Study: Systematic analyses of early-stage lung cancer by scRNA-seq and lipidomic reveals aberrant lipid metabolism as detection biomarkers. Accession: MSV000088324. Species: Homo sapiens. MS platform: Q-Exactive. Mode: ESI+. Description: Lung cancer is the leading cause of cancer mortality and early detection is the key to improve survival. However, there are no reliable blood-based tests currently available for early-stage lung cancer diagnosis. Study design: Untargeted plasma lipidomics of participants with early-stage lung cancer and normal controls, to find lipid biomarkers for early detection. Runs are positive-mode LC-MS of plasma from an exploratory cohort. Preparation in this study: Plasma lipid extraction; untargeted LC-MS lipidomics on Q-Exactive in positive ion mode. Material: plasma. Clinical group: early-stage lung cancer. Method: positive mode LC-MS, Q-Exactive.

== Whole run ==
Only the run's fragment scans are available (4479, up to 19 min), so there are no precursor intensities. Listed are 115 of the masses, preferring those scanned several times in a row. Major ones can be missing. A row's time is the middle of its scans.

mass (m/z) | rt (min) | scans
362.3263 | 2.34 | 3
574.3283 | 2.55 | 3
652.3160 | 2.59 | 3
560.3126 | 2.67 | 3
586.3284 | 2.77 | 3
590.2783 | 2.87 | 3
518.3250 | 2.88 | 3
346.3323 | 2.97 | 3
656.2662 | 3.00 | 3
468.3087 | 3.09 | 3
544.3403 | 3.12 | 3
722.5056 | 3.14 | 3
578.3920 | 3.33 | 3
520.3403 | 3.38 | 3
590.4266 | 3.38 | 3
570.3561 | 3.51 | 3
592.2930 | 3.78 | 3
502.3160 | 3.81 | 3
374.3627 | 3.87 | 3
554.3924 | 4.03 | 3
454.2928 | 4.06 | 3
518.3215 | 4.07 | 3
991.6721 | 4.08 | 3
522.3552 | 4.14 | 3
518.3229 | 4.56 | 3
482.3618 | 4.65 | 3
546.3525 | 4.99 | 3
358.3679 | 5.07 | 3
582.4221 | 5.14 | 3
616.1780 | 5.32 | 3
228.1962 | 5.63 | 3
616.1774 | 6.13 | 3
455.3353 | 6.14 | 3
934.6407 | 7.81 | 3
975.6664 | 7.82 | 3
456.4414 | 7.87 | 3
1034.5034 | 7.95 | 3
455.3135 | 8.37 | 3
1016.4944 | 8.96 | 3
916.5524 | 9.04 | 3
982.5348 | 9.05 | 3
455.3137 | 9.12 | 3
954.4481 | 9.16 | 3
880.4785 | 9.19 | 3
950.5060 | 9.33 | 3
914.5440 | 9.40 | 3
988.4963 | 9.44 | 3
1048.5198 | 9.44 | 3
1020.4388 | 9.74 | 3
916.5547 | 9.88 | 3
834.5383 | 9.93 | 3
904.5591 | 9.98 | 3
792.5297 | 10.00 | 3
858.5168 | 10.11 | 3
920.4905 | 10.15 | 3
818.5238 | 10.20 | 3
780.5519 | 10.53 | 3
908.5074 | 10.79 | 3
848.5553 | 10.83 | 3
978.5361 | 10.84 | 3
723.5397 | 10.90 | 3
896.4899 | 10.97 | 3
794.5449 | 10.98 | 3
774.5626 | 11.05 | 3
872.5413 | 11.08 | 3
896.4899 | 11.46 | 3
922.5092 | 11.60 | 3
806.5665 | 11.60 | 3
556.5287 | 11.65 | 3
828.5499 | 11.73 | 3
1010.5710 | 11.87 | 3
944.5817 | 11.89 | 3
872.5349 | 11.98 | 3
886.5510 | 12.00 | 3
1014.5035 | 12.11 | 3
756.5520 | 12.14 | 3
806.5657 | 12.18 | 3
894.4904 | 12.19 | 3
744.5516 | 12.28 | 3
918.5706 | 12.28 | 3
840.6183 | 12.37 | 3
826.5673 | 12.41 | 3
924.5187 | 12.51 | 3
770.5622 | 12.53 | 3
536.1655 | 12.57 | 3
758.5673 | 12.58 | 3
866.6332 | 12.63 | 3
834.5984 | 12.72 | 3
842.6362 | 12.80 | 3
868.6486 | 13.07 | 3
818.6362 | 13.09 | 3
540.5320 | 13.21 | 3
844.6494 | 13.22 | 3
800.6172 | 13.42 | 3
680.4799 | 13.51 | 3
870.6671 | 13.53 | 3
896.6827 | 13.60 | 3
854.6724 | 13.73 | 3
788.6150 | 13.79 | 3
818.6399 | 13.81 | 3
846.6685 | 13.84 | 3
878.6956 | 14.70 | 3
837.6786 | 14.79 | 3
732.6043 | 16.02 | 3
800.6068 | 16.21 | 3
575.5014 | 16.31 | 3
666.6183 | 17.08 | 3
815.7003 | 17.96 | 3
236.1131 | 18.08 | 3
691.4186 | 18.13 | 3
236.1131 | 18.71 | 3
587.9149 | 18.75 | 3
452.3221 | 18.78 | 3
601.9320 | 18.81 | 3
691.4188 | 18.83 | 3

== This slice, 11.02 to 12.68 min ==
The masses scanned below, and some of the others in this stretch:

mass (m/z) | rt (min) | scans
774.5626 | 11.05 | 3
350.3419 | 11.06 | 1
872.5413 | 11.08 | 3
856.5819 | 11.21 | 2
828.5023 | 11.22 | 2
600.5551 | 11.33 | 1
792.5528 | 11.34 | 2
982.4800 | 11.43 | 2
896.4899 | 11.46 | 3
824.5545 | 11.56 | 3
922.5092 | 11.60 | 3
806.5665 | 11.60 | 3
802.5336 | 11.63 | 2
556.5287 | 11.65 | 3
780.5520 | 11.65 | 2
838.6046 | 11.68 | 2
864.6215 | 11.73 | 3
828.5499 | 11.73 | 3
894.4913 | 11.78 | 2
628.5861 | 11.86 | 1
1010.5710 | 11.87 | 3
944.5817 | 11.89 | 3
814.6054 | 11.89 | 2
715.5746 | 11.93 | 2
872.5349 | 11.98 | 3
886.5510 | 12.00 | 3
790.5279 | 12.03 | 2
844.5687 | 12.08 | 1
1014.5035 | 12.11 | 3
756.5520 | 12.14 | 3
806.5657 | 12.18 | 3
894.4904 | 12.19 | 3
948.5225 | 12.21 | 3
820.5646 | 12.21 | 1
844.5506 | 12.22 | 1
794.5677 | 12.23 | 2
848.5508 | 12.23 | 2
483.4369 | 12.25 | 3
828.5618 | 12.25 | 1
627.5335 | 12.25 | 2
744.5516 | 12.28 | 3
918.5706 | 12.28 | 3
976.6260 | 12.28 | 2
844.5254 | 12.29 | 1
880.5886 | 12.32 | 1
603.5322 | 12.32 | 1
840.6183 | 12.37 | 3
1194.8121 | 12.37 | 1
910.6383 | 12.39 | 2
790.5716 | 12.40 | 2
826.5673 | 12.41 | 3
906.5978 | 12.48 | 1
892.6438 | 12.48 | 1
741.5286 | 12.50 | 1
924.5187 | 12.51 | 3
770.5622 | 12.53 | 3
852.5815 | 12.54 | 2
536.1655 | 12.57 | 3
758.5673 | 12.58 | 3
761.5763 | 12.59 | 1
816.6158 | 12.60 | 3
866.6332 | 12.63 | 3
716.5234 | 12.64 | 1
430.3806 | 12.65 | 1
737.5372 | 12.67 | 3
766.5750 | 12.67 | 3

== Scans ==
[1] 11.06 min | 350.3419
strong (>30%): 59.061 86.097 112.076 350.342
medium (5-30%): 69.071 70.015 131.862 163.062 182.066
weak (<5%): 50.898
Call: C23H44NO+; most likely C23H43NO as [M+H]+. No structure assigned. This scan alone may not settle the call.
Peaks:
- m/z 69.071 C5H9+
- m/z 86.097 C5H12N+
- m/z 112.076 C6H10NO+
- m/z 350.342 C23H44NO+ (precursor)

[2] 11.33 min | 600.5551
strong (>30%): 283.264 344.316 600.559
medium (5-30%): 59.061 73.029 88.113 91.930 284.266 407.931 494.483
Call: Candidate ion formulas, none certain: C36H74NO5+, score 0.56. If C36H74NO5+: assigned ions: 344.316 C20H42NO3+, 283.264 C18H35O2+, 73.029 C3H5O2+.

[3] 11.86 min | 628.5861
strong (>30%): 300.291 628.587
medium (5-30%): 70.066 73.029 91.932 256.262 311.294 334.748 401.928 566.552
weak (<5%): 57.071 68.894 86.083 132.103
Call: Candidate ion formulas, none certain: C38H78NO5+, score 0.85. If C38H78NO5+: fragment formulas: 566.552 C36H72NO3+, 311.294 C20H39O2+, 300.291 C18H38NO2+, 256.262 C16H34NO+, 73.029 C3H5O2+, 57.071 C4H9+.

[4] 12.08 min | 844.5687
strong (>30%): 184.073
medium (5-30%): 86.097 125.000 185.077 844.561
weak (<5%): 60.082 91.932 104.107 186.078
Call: Ion formula probably C43H84NNaO11P+. Another ion of the same compound would help confirm this.
Peaks:
- m/z 86.097 C5H12N+
- m/z 844.561 C43H84NNaO11P+ (precursor)

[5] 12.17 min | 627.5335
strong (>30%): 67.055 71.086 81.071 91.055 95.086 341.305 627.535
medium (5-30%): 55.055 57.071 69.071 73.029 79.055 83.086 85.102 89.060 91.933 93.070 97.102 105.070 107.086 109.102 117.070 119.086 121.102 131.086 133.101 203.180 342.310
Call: Ion formula probably C41H71O4+.
Peaks:
- m/z 55.055 C4H7+
- m/z 57.071 C4H9+
- m/z 67.055 C5H7+
- m/z 69.071 C5H9+
- m/z 71.086 C5H11+
- m/z 73.029 C3H5O2+
- m/z 79.055 C6H7+
- m/z 81.071 C6H9+
- m/z 83.086 C6H11+
- m/z 85.102 C6H13+
- m/z 91.055 C7H7+
- m/z 93.070 C7H9+
- m/z 95.086 C7H11+
- m/z 97.102 C7H13+
- m/z 105.070 C8H9+
- m/z 107.086 C8H11+
- m/z 109.102 C8H13+
- m/z 117.070 C9H9+
- m/z 119.086 C9H11+
- m/z 121.102 C9H13+
- m/z 131.086 C10H11+
- m/z 133.101 C10H13+
- m/z 203.180 C15H23+
- m/z 341.305 C21H41O3+
- m/z 627.535 C41H71O4+ (precursor)

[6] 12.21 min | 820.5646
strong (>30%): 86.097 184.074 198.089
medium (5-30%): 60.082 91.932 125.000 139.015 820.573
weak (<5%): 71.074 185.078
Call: Low-mass fragments fit 86.097 C5H12N+, 60.082 C3H10N+.

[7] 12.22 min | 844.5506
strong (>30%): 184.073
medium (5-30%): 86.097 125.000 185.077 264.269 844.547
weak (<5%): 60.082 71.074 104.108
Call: Ion formula probably C46H80NNaO9P+. Another ion of the same compound would help confirm this.
Peaks:
- m/z 60.082 C3H10N+
- m/z 86.097 C5H12N+
- m/z 844.547 C46H80NNaO9P+ (precursor)

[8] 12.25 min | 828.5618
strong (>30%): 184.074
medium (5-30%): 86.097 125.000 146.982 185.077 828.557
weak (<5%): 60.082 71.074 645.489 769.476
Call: Probably PC 40:9, C48H78NO8P, as [M+H]+.
Peaks:
- m/z 60.082 C3H10N+
- m/z 86.097 C5H12N+
- m/z 125.000 C2H6O4P+
- m/z 184.074 C5H15NO4P+
- m/z 828.557 C48H79NO8P+ (precursor)

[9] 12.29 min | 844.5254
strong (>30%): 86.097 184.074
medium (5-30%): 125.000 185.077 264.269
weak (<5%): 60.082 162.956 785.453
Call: Probably PC 38:6, C46H80NO8P, as [M+K]+. Another ion of the same compound would help confirm this.
Peaks:
- m/z 60.082 C3H10N+
- m/z 86.097 C5H12N+
- m/z 162.956 C2H5KO4P+
- m/z 264.269 C18H34N+

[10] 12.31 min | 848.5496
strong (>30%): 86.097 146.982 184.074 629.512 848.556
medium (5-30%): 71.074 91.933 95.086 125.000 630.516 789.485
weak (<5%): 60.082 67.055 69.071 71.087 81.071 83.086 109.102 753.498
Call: Precursor loses C3H9N to 789.485. Low-mass fragments fit 95.086 C7H11+, 86.097 C5H12N+.

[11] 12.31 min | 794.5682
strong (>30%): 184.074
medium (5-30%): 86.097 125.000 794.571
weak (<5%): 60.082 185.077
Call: Ion formula probably C45H81NO8P+.
Peaks:
- m/z 86.097 C5H12N+
- m/z 125.000 C2H6O4P+
- m/z 184.074 C5H15NO4P+
- m/z 794.571 C45H81NO8P+ (precursor)

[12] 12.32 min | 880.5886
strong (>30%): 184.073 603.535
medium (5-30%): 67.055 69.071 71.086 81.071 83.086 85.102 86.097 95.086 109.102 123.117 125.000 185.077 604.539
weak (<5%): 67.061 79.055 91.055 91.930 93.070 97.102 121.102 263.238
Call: Composition C45H87NO13P+; not identified further. Class: Glycerophospholipids. This scan alone may not settle the call.
Peaks:
- m/z 67.055 C5H7+
- m/z 69.071 C5H9+
- m/z 71.086 C5H11+
- m/z 81.071 C6H9+
- m/z 83.086 C6H11+
- m/z 85.102 C6H13+
- m/z 93.070 C7H9+
- m/z 95.086 C7H11+
- m/z 109.102 C8H13+
- m/z 123.117 C9H15+
- m/z 125.000 C2H6O4P+
- m/z 184.073 C5H15NO4P+
- m/z 603.535 C39H71O4+

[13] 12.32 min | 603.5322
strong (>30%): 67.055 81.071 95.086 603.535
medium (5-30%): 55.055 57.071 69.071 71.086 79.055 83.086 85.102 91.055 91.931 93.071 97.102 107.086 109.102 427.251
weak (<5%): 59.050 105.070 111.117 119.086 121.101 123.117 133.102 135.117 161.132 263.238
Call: Ion formula probably C39H71O4+.
Peaks:
- m/z 55.055 C4H7+
- m/z 57.071 C4H9+
- m/z 59.050 C3H7O+
- m/z 67.055 C5H7+
- m/z 69.071 C5H9+
- m/z 71.086 C5H11+
- m/z 79.055 C6H7+
- m/z 81.071 C6H9+
- m/z 83.086 C6H11+
- m/z 85.102 C6H13+
- m/z 91.055 C7H7+
- m/z 93.071 C7H9+
- m/z 95.086 C7H11+
- m/z 97.102 C7H13+
- m/z 105.070 C8H9+
- m/z 107.086 C8H11+
- m/z 109.102 C8H13+
- m/z 111.117 C8H15+
- m/z 119.086 C9H11+
- m/z 121.101 C9H13+
- m/z 123.117 C9H15+
- m/z 133.102 C10H13+
- m/z 135.117 C10H15+
- m/z 161.132 C12H17+
- m/z 263.238 C18H31O+
- m/z 603.535 C39H71O4+ (precursor)

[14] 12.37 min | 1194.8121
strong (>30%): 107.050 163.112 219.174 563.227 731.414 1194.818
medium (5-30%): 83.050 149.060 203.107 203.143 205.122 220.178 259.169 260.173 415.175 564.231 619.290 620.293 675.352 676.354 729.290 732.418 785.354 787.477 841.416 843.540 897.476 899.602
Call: Likely Antioxidant 1010, CC(C)(C)c1cc(CCC(=O)OCC(COC(=O)CCc2cc(C(C)(C)C)c(O)c(C(C)(C)C)c2)(COC(=O)CCc2cc(C(C)(C)C)c(O)c(C(C)(C)C)c2)COC(=O)CCc2cc(C(C)(C)C)c(O)c(C(C)(C)C)c2)cc(C(C)(C)C)c1O (C73H108O12, [M+NH4]+).
Chance of each structure for C73H108O12 [M+NH4]+:
- Antioxidant 1010, CC(C)(C)c1cc(CCC(=O)OCC(COC(=O)CCc2cc(C(C)(C)C)c(O)c(C(C)(C)C)c2)(COC(=O)CCc2cc(C(C)(C)C)c(O)c(C(C)(C)C)c2)COC(=O)CCc2cc(C(C)(C)C)c(O)c(C(C)(C)C)c2)cc(C(C)(C)C)c1O: 0.83
- other: 0.17
Peaks:
- m/z 83.050 C5H7O+
- m/z 107.050 C7H7O+ hydroxybenzyl
- m/z 149.060 C9H9O2+
- m/z 163.112 C11H15O+
- m/z 203.107 C13H15O2+
- m/z 203.143 C14H19O+
- m/z 205.122 C13H17O2+
- m/z 219.174 C15H23O+ (piece *Cc1cc(C(C)(C)C)c(O)c(C(C)(C)C)c1)
- m/z 259.169 C17H23O2+
- m/z 415.175 C23H27O7+
- m/z 675.352 C40H51O9+
- m/z 729.290 C41H45O12+
- m/z 731.414 C44H59O9+
- m/z 785.354 C45H53O12+
- m/z 787.477 C48H67O9+
- m/z 841.416 C49H61O12+
- m/z 843.540 C52H75O9+
- m/z 897.476 C53H69O12+
- m/z 899.602 C56H83O9+
- m/z 1194.818 C73H112NO12+ (precursor)

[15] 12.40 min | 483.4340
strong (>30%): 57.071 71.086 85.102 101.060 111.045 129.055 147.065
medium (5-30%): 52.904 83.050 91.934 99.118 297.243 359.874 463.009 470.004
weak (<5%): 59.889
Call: Low-mass fragments fit 99.118 C7H15+, 85.102 C6H13+, 83.050 C5H7O+, 71.086 C5H11+, 57.071 C4H9+. Candidate ion formulas, none certain: C32H55N2O+, score 0.10.

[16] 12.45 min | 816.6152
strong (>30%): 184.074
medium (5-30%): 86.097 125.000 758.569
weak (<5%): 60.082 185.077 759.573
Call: Ion formula probably C45H87NO9P+.
Peaks:
- m/z 86.097 C5H12N+
- m/z 125.000 C2H6O4P+
- m/z 184.074 C5H15NO4P+
- m/z 758.569 C42H81NO8P+ (loss of C3H6O)

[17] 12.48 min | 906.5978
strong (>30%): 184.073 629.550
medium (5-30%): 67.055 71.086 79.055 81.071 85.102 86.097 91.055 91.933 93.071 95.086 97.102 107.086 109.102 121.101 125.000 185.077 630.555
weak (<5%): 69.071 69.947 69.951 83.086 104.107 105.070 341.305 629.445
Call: Ion formula probably C47H89NO13P+.
Peaks:
- m/z 67.055 C5H7+
- m/z 69.071 C5H9+
- m/z 71.086 C5H11+
- m/z 79.055 C6H7+
- m/z 81.071 C6H9+
- m/z 83.086 C6H11+
- m/z 85.102 C6H13+
- m/z 91.055 C7H7+
- m/z 93.071 C7H9+
- m/z 95.086 C7H11+
- m/z 97.102 C7H13+
- m/z 107.086 C8H11+
- m/z 109.102 C8H13+
- m/z 121.101 C9H13+
- m/z 125.000 C2H6O4P+
- m/z 184.073 C5H15NO4P+

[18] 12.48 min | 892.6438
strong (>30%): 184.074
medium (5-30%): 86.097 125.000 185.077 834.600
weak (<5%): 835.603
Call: Ion formula probably C51H91NO9P+.
Peaks:
- m/z 86.097 C5H12N+
- m/z 125.000 C2H6O4P+
- m/z 184.074 C5H15NO4P+
- m/z 834.600 C48H85NO8P+ (loss of C3H6O)

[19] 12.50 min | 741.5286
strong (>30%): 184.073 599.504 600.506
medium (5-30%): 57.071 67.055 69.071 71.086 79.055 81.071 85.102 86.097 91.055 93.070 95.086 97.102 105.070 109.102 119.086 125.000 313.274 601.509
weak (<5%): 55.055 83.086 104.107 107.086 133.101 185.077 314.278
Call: Composition C41H75NO8P+; not identified further. Class: Glycerophospholipids. The selected precursor is its M+1 isotope peak.

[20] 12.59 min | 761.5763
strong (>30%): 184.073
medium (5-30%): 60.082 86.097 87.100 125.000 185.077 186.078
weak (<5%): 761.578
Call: Low-mass fragments fit 86.097 C5H12N+, 60.082 C3H10N+.

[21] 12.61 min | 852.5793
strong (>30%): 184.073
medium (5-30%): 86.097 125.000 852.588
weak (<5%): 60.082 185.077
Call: Ion formula probably C47H83NO10P+. This scan alone may not settle the call.
Peaks:
- m/z 86.097 C5H12N+
- m/z 125.000 C2H6O4P+
- m/z 184.073 C5H15NO4P+
- m/z 852.588 C47H83NO10P+ (precursor)

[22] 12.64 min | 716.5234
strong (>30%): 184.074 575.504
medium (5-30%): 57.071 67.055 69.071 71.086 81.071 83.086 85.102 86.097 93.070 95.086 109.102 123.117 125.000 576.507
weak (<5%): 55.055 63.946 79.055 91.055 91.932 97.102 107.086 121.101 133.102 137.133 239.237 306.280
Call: Ion formula probably C39H75NO8P+. Class: Glycerophospholipids. This scan alone may not settle the call.
Peaks:
- m/z 57.071 C4H9+
- m/z 67.055 C5H7+
- m/z 69.071 C5H9+
- m/z 71.086 C5H11+
- m/z 79.055 C6H7+
- m/z 81.071 C6H9+
- m/z 83.086 C6H11+
- m/z 85.102 C6H13+
- m/z 86.097 C5H12N+
- m/z 93.070 C7H9+
- m/z 95.086 C7H11+
- m/z 109.102 C8H13+
- m/z 123.117 C9H15+
- m/z 125.000 C2H6O4P+
- m/z 184.074 C5H15NO4P+
- m/z 575.504 C37H67O4+

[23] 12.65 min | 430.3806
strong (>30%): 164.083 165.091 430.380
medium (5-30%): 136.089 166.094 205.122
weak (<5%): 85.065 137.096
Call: Candidate ion formulas, none certain: C27H48N3O+, score 0.43.

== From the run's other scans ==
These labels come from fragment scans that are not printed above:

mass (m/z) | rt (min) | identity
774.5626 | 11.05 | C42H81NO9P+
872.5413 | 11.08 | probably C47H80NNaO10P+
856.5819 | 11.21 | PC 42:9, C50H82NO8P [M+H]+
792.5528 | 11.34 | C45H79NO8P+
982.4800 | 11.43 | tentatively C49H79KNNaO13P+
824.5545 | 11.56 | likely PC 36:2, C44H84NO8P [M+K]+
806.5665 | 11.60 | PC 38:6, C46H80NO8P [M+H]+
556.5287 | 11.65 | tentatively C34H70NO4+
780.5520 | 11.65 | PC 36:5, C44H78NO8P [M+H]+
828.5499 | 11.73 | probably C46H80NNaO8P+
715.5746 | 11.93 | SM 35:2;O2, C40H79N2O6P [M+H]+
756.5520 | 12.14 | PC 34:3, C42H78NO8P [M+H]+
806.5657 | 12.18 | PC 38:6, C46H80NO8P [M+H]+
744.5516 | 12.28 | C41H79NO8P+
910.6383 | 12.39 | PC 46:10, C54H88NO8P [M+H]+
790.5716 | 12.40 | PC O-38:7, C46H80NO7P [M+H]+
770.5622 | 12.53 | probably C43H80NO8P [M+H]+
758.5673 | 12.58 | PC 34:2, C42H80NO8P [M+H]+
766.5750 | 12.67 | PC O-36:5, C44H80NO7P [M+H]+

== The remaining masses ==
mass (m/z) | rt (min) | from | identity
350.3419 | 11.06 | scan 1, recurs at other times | probably C23H43NO [M+H]+ (perhaps background, or a peak's tail)
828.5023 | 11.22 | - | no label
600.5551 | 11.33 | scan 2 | no label
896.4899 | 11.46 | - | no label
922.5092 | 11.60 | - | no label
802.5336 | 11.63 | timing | probably [M+Na]+ of the molecule that gives 780.5520 (PC 36:5)
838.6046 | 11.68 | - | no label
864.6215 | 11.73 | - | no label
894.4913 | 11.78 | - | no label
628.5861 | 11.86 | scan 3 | no label
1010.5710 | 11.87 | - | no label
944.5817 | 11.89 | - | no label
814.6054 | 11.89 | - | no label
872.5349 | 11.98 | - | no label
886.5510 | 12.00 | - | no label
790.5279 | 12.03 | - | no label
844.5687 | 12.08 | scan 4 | tentatively C43H84NNaO11P+
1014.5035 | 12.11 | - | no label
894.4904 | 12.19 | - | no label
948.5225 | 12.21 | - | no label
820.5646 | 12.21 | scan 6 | no label
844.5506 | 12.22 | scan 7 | tentatively C46H80NNaO9P+
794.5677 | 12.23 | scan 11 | tentatively C45H81NO8P+
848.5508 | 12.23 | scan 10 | no label
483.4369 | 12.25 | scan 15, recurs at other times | no label (perhaps background, or a peak's tail)
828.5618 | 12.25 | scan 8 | likely PC 40:9, C48H78NO8P [M+H]+
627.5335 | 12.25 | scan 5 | tentatively C41H71O4+
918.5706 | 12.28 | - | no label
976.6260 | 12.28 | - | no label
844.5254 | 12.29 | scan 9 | likely PC 38:6, C46H80NO8P [M+K]+
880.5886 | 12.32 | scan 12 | probably C45H87NO13P+
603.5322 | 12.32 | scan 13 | tentatively C39H71O4+
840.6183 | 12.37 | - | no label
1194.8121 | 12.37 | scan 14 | likely Antioxidant 1010, C73H108O12 [M+NH4]+, usually a lab contaminant
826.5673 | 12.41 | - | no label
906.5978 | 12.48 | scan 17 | tentatively C47H89NO13P+
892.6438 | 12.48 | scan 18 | tentatively C51H91NO9P+
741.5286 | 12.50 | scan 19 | perhaps an isotope peak of C41H75NO8P+
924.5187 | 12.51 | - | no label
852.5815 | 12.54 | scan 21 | tentatively C47H83NO10P+
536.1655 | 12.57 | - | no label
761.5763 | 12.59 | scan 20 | no label
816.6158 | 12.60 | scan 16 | tentatively C45H87NO9P+
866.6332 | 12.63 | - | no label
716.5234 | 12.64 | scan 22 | tentatively C39H75NO8P+
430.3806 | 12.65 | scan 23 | no label
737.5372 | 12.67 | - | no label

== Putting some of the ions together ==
- At 11.65 min, 2 masses probably come from one molecule, PC 36:5 (C44H78NO8P): 780.5520 [M+H]+ and 802.5336 [M+Na]+.